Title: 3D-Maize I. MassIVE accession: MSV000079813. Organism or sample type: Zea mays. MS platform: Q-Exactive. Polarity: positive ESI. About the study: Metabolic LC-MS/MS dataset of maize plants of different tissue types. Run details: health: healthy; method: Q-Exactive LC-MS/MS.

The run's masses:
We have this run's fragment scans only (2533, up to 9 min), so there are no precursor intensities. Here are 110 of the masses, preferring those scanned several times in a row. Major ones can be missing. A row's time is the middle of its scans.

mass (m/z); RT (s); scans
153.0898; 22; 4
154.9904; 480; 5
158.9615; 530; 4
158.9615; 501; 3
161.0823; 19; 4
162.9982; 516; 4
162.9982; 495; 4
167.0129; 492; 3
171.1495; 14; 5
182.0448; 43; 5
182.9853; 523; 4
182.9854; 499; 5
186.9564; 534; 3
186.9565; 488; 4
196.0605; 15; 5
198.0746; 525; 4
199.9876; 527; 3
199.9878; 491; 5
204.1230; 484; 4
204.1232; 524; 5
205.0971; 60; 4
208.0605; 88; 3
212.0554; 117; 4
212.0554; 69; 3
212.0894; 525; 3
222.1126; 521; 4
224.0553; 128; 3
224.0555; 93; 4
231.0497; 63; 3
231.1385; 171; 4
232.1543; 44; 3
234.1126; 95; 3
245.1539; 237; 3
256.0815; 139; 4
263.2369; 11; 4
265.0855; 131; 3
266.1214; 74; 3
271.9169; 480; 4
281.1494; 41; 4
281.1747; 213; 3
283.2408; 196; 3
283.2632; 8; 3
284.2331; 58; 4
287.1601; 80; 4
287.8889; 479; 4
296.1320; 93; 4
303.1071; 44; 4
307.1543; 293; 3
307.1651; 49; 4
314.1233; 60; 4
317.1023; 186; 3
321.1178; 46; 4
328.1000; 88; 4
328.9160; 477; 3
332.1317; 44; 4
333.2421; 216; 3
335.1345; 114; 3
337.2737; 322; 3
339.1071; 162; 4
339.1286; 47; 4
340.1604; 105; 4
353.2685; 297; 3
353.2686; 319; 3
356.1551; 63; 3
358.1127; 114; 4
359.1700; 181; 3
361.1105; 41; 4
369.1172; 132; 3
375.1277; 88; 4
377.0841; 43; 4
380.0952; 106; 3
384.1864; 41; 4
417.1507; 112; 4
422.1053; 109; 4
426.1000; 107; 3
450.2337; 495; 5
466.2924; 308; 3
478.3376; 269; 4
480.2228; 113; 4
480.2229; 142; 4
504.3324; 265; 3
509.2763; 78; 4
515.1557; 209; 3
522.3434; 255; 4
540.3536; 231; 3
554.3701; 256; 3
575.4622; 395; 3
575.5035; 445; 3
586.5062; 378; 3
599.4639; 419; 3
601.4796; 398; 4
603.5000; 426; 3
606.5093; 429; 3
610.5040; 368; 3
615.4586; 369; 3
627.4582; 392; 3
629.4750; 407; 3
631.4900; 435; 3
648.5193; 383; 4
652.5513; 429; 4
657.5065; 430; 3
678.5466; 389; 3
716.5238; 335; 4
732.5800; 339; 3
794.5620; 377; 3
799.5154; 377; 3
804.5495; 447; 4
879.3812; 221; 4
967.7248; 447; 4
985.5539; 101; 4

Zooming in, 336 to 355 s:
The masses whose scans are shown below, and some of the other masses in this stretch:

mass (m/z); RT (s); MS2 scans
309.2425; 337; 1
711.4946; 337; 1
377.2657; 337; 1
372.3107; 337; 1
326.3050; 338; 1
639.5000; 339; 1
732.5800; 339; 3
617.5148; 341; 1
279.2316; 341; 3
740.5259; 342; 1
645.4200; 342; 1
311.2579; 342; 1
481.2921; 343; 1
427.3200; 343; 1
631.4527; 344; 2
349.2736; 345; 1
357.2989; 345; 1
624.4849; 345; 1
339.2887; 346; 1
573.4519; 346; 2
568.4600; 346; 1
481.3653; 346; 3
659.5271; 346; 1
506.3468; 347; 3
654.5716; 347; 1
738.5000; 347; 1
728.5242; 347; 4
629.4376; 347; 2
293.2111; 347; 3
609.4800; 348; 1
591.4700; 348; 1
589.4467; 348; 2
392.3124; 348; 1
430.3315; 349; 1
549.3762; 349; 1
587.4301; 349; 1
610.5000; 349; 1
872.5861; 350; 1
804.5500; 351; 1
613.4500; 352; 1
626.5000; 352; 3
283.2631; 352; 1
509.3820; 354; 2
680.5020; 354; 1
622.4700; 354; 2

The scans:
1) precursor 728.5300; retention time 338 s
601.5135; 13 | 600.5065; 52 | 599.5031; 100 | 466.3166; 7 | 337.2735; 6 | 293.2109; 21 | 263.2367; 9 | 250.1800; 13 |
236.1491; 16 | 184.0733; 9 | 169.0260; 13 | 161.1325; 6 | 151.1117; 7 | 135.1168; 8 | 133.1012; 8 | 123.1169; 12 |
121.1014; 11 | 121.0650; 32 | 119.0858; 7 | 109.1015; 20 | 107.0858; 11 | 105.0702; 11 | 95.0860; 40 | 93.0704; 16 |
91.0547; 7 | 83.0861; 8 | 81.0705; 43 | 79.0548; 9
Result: Fragments with one fitting formula: 123.1169 C9H15+, 109.1015 C8H13+, 95.0860 C7H11+, 93.0704 C7H9+, 81.0705 C6H9+.

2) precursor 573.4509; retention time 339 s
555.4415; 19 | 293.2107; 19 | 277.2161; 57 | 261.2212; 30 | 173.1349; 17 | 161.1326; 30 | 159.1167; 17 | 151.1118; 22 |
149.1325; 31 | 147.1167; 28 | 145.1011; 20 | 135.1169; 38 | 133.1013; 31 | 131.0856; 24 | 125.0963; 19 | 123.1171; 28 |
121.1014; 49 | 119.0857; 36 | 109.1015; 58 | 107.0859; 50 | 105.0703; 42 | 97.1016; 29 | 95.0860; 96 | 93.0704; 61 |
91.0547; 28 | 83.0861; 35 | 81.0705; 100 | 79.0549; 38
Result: Fragments: 95.0860 C7H11+, 81.0705 C6H9+. Ion formula C36H61O5+; adduct and structure open. (p = 0.96)

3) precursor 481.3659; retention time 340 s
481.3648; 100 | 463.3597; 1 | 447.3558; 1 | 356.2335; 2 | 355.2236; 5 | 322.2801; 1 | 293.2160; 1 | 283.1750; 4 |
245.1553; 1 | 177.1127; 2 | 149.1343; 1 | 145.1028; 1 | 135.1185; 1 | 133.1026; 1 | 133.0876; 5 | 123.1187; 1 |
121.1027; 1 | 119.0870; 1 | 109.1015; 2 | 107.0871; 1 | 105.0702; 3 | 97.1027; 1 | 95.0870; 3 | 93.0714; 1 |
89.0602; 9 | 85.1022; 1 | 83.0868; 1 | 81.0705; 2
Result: Fragments with one fitting formula: 109.1015 C8H13+, 105.0702 C8H9+, 89.0602 C4H9O2+, 85.1022 C6H13+, 81.0705 C6H9+. Often a marker: 89.0602 (polyethylene glycol unit); isomers are possible.

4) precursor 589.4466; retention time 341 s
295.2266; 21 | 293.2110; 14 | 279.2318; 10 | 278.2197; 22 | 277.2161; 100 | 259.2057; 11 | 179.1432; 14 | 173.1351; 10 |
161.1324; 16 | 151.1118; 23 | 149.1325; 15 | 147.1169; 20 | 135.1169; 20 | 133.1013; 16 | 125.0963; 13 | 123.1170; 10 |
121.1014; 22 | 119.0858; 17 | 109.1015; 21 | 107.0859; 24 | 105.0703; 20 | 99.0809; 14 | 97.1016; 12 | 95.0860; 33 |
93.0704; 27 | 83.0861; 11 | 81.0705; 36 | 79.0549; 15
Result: Fragment formulas: 277.2161 C18H29O2+, 95.0860 C7H11+, 81.0705 C6H9+. Ion formula C36H61O6+; adduct and structure open. (p = 0.99)

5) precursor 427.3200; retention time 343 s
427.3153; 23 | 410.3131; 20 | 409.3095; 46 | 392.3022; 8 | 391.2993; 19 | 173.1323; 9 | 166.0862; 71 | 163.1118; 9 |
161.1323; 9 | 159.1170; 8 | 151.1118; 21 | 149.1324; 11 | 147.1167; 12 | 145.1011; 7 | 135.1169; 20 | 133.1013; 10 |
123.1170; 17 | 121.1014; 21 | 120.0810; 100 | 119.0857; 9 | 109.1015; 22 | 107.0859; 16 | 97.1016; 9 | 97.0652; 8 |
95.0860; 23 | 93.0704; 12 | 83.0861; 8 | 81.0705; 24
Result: Precursor loses H2O to 409.3095, 2 H2O to 391.2993. Fragments with one fitting formula: 121.1014 C9H13+, 120.0810 C8H10N+, 109.1015 C8H13+, 95.0860 C7H11+, 81.0705 C6H9+. Often a marker: 120.0810 (phenylalanine immonium); isomers are possible.

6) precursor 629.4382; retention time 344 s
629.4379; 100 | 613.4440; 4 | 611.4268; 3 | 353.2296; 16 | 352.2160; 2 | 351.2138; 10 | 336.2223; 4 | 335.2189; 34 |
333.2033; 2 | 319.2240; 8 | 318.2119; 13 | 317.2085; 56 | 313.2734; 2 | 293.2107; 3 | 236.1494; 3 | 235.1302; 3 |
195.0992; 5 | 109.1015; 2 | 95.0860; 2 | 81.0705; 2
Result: Assigned product ions: 353.2296 C18H34NaO5+, 351.2138 C18H32NaO5+, 335.2189 C18H32NaO4+, 319.2240 C18H32NaO3+, 317.2085 C18H30NaO3+, 195.0992 C9H16NaO3+. C36H62NaO7+; most likely C36H62O7 as [M+Na]+. No structure assigned. (p = 0.84) Class: Fatty Acyls.

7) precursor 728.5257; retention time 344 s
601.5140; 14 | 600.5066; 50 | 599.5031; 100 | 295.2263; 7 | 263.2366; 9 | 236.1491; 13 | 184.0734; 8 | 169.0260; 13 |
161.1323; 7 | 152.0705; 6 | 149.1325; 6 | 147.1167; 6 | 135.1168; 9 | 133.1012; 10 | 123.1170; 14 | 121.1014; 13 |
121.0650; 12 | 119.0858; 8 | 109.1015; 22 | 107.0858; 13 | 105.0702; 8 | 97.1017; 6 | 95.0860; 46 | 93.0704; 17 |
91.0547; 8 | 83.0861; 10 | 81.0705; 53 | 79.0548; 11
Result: Tentative composition C40H75NO8P+. A better scan would help confirm this. (p = 0.61).
Structure candidates for C40H71O8P [M+NH4]+, most likely first: CCCCCC=CCC=CCCCCCCCC(=O)OCC(COP(=O)(O)OC)OC(=O)CCCCCCCC=CCC=CCCCCC (0.07) | not listed (0.93)

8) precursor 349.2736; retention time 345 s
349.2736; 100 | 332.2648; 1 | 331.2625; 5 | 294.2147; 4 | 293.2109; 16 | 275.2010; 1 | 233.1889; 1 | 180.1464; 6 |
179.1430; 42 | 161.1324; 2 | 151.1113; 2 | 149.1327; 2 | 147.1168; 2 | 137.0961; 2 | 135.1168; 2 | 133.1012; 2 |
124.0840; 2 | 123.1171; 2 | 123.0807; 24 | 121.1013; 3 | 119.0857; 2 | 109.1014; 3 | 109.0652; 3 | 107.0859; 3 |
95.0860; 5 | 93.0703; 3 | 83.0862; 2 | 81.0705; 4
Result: Fragment formulas: 331.2625 C22H35O2+, 293.2109 C18H29O3+, 179.1430 C12H19O+, 123.0807 C8H11O+, 95.0860 C7H11+, 81.0705 C6H9+. Ion formula C22H37O3+; adduct and structure open. (p = 0.99)

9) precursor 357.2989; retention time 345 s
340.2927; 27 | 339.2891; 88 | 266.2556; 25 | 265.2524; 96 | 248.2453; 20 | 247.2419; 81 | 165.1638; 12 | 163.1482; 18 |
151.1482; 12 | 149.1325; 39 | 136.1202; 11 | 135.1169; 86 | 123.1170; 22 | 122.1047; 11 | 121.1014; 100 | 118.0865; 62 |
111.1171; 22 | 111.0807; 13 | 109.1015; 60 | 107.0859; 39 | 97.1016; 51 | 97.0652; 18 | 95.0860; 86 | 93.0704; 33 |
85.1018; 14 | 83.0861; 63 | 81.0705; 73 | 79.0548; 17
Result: The precursor loses H2O (water) to 339.2891. [M+H]+ of MG 18:1, C21H40O4; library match, given at the level the spectrum supports. Class: monoacylglycerol.

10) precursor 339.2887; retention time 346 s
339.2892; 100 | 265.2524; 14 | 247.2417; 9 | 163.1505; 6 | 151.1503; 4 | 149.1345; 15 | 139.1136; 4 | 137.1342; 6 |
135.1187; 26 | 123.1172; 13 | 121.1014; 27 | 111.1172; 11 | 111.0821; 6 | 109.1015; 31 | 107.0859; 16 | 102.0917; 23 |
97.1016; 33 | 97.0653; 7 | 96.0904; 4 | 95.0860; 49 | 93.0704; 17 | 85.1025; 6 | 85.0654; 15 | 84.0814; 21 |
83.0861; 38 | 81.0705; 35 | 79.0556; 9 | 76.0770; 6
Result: Appears at about the same time as scan 9, and together they fit one molecule, C21H40O4, as [M+H]+ there and [M+H-H2O]+ here. That would make the ion C21H39O3+.

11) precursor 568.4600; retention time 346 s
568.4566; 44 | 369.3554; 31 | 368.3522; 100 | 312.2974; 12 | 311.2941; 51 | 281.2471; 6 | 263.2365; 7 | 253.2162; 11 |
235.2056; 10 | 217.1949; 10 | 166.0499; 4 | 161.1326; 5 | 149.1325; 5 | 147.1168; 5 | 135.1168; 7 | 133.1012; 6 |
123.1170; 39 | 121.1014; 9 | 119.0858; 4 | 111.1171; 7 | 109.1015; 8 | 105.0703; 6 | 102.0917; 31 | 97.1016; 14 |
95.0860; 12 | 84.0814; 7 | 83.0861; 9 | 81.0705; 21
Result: Fragments: 368.3522 C23H46NO2+, 311.2941 C20H39O2+. C33H62NO6+; most likely C33H61NO6 as [M+H]+. No structure assigned. (p = 0.81).
Structure candidates for C33H61NO6 [M+H]+, most likely first: CCCCCCCCCCCCCCCCCC(=O)OCCN1C(C)(C)CC(OC(=O)CCC(=O)O)CC1(C)C (in silico) (0.22) | not listed (0.78)

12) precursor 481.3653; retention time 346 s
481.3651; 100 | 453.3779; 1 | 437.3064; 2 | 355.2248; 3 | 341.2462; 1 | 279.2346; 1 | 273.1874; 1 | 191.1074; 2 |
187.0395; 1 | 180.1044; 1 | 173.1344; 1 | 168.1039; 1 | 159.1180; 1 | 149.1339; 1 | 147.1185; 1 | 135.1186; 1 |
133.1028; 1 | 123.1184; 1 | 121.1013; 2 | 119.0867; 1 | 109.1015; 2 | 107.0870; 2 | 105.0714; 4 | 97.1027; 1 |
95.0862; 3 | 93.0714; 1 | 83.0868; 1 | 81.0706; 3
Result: Fragments with one fitting formula: 159.1180 C12H15+, 121.1013 C9H13+, 109.1015 C8H13+, 95.0862 C7H11+, 81.0706 C6H9+.

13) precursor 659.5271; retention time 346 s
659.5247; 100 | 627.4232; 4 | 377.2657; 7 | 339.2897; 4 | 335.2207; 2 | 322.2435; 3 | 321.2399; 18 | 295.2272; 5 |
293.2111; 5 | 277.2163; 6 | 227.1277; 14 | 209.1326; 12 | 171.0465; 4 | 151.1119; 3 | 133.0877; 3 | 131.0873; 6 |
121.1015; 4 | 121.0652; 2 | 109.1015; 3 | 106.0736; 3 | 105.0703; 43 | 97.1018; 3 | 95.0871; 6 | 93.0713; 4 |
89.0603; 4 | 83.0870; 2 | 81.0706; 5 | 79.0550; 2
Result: Fragments with one fitting formula: 121.1015 C9H13+, 109.1015 C8H13+, 105.0703 C8H9+, 89.0603 C4H9O2+, 81.0706 C6H9+.

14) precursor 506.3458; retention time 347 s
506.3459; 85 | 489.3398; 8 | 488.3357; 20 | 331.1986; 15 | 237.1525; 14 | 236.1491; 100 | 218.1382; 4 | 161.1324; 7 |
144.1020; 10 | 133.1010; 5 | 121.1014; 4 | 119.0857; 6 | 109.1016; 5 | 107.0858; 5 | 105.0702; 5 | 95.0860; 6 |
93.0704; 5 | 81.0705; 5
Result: Fragments are those of a lyso-DGTS or lyso-DGTA betaine lipid. Mass fits LDGTS 19:5, C29H47NO6, as [M+H]+. Double-bond position and branching are not determined.

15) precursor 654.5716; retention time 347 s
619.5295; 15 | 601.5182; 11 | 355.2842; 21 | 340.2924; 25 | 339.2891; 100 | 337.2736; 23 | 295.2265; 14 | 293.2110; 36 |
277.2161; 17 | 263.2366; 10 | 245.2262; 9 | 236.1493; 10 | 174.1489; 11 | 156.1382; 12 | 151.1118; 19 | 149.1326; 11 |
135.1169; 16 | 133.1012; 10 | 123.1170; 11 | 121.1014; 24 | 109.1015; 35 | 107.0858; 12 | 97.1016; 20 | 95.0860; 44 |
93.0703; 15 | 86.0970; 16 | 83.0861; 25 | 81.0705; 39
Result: Fragments with one fitting formula: 121.1014 C9H13+, 109.1015 C8H13+, 95.0860 C7H11+, 83.0861 C6H11+, 81.0705 C6H9+.

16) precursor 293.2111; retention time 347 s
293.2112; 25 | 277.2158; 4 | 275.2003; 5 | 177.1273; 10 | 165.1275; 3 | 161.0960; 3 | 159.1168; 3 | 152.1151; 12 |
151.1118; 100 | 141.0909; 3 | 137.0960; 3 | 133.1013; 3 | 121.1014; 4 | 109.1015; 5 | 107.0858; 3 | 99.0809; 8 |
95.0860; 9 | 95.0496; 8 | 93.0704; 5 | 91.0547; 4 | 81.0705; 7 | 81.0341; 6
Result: Fragments: 177.1273 C12H17O+, 151.1118 C10H15O+. Ion formula C18H29O3+; adduct and structure open. (p = 1.00)

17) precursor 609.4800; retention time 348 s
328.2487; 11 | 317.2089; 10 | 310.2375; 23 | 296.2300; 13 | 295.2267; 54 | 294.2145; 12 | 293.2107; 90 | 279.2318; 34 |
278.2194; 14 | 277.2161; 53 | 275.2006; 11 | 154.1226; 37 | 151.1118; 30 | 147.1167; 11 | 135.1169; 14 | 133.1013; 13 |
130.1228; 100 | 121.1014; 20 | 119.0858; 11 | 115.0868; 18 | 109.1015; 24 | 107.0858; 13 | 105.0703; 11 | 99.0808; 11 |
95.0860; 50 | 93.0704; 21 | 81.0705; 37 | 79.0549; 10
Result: Fragments with one fitting formula: 121.1014 C9H13+, 109.1015 C8H13+, 95.0860 C7H11+, 93.0704 C7H9+, 81.0705 C6H9+.

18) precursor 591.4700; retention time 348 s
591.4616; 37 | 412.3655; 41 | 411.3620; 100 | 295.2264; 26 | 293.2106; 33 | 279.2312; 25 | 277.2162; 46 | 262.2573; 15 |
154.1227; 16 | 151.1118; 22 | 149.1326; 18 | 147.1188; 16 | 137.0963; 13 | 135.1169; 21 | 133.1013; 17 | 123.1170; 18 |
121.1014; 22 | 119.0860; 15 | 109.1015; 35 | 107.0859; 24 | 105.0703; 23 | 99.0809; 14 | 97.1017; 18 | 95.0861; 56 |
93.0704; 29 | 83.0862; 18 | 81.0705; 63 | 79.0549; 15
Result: Candidate ion formulas, none certain: C35H63N2O5+, score 0.11. Fragments with one fitting formula: 109.1015 C8H13+, 107.0859 C8H11+, 95.0861 C7H11+, 93.0704 C7H9+, 81.0705 C6H9+.

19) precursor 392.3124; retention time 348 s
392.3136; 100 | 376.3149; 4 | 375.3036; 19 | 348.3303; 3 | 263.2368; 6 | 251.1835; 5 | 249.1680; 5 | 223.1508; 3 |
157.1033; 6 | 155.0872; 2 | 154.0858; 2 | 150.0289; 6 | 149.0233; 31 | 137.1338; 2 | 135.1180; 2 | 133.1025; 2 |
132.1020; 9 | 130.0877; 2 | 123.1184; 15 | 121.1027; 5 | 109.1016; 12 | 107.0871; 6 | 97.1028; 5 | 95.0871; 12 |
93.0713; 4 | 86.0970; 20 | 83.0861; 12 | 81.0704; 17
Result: Tentative composition C22H43NNaO3+. Another ion of the same compound would help confirm this.

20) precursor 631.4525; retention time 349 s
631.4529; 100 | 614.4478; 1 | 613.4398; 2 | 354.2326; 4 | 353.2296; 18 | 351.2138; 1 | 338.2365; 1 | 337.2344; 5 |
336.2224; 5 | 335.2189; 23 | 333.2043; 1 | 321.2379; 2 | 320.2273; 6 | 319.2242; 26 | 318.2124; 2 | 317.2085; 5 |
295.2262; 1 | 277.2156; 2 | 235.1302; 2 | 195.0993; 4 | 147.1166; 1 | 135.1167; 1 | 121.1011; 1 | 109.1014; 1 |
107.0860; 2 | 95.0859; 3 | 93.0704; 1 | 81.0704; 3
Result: Fragment formulas: 335.2189 C18H32NaO4+, 319.2242 C18H32NaO3+. C36H64NaO7+; most likely C36H64O7 as [M+Na]+. No structure assigned. (p = 0.93)

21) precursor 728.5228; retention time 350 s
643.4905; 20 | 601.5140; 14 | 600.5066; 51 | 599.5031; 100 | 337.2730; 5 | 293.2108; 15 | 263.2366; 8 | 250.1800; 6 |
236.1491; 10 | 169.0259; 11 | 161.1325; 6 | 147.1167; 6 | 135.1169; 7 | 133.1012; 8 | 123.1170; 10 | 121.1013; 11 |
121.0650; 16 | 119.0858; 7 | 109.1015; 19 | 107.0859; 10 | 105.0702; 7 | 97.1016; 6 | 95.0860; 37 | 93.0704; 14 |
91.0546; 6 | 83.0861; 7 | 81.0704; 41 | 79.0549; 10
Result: Assigned ions: 599.5031 C39H67O4+, 81.0704 C6H9+. Likely CCCCCC=CCC=CCCCCCCCC(=O)OCC(COP(=O)(O)OC)OC(=O)CCCCCCCC=CCC=CCCCCC or a close isomer (C40H71O8P, [M+NH4]+). (p = 0.71)

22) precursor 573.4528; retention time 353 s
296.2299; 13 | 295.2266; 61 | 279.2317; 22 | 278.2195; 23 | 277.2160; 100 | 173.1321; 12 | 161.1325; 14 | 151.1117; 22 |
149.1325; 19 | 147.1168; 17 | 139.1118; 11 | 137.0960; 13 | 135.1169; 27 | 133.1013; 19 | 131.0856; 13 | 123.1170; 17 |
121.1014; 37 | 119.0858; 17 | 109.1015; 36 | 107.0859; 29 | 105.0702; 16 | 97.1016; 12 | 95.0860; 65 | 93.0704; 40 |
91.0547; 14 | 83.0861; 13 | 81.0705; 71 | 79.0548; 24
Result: Assigned ions: 295.2266 C18H31O3+, 277.2160 C18H29O2+, 121.1014 C9H13+, 95.0860 C7H11+, 93.0704 C7H9+, 81.0705 C6H9+. Tentative composition C36H61O5+.

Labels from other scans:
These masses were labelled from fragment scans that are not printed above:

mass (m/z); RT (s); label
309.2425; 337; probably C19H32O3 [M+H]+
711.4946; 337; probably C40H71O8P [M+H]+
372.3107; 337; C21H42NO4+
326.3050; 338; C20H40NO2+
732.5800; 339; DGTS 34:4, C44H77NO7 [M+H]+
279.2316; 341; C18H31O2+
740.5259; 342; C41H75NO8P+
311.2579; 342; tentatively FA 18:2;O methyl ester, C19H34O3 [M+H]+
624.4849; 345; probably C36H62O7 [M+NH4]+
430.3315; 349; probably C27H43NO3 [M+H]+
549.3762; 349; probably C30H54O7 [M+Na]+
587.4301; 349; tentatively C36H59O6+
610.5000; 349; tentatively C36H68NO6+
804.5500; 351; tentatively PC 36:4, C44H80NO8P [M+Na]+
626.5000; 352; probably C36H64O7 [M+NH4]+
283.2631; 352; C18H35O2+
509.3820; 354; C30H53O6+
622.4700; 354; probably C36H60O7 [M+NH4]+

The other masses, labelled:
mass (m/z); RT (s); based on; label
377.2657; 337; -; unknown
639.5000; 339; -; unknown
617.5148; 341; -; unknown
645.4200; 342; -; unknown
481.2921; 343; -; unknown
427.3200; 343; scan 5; unknown
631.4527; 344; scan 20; probably C36H64O7 [M+Na]+
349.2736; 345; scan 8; C22H37O3+
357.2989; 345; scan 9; putatively MG 18:1, C21H40O4 [M+H]+
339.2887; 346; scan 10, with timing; probably [M+H-H2O]+ of the molecule that gives 357.2989 (putatively MG 18:1)
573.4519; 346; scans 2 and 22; C36H61O5+
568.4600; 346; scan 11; probably C33H61NO6 [M+H]+
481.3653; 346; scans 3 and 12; unknown
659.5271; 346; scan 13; unknown
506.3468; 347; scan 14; LDGTS 19:5, C29H47NO6 [M+H]+
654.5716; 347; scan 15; unknown
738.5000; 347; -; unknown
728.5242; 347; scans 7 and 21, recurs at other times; likely CCCCCC=CCC=CCCCCCCCC(=O)OCC(COP(=O)(O)OC)OC(=O)CCCCCCCC=CCC=CCCCCC or an isomer, C40H71O8P [M+NH4]+ (perhaps background, or a peak's tail)
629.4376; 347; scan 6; probably C36H62O7 [M+Na]+
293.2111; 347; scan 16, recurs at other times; C18H29O3+ (perhaps background, or a peak's tail)
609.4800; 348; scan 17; unknown
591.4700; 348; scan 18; unknown
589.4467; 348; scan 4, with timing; probably [M+H-H2O]+ of the molecule that gives 624.4849 (C36H62O7)
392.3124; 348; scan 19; tentatively C22H43NNaO3+
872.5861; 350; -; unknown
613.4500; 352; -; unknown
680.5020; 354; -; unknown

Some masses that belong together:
- At 345 s, 2 masses probably come from one molecule, putatively MG 18:1 (C21H40O4): 357.2989 [M+H]+ and 339.2887 [M+H-H2O]+.
- At 345 s, 2 masses probably come from one molecule, C36H62O7: 624.4849 [M+NH4]+ and 589.4467 [M+H-H2O]+.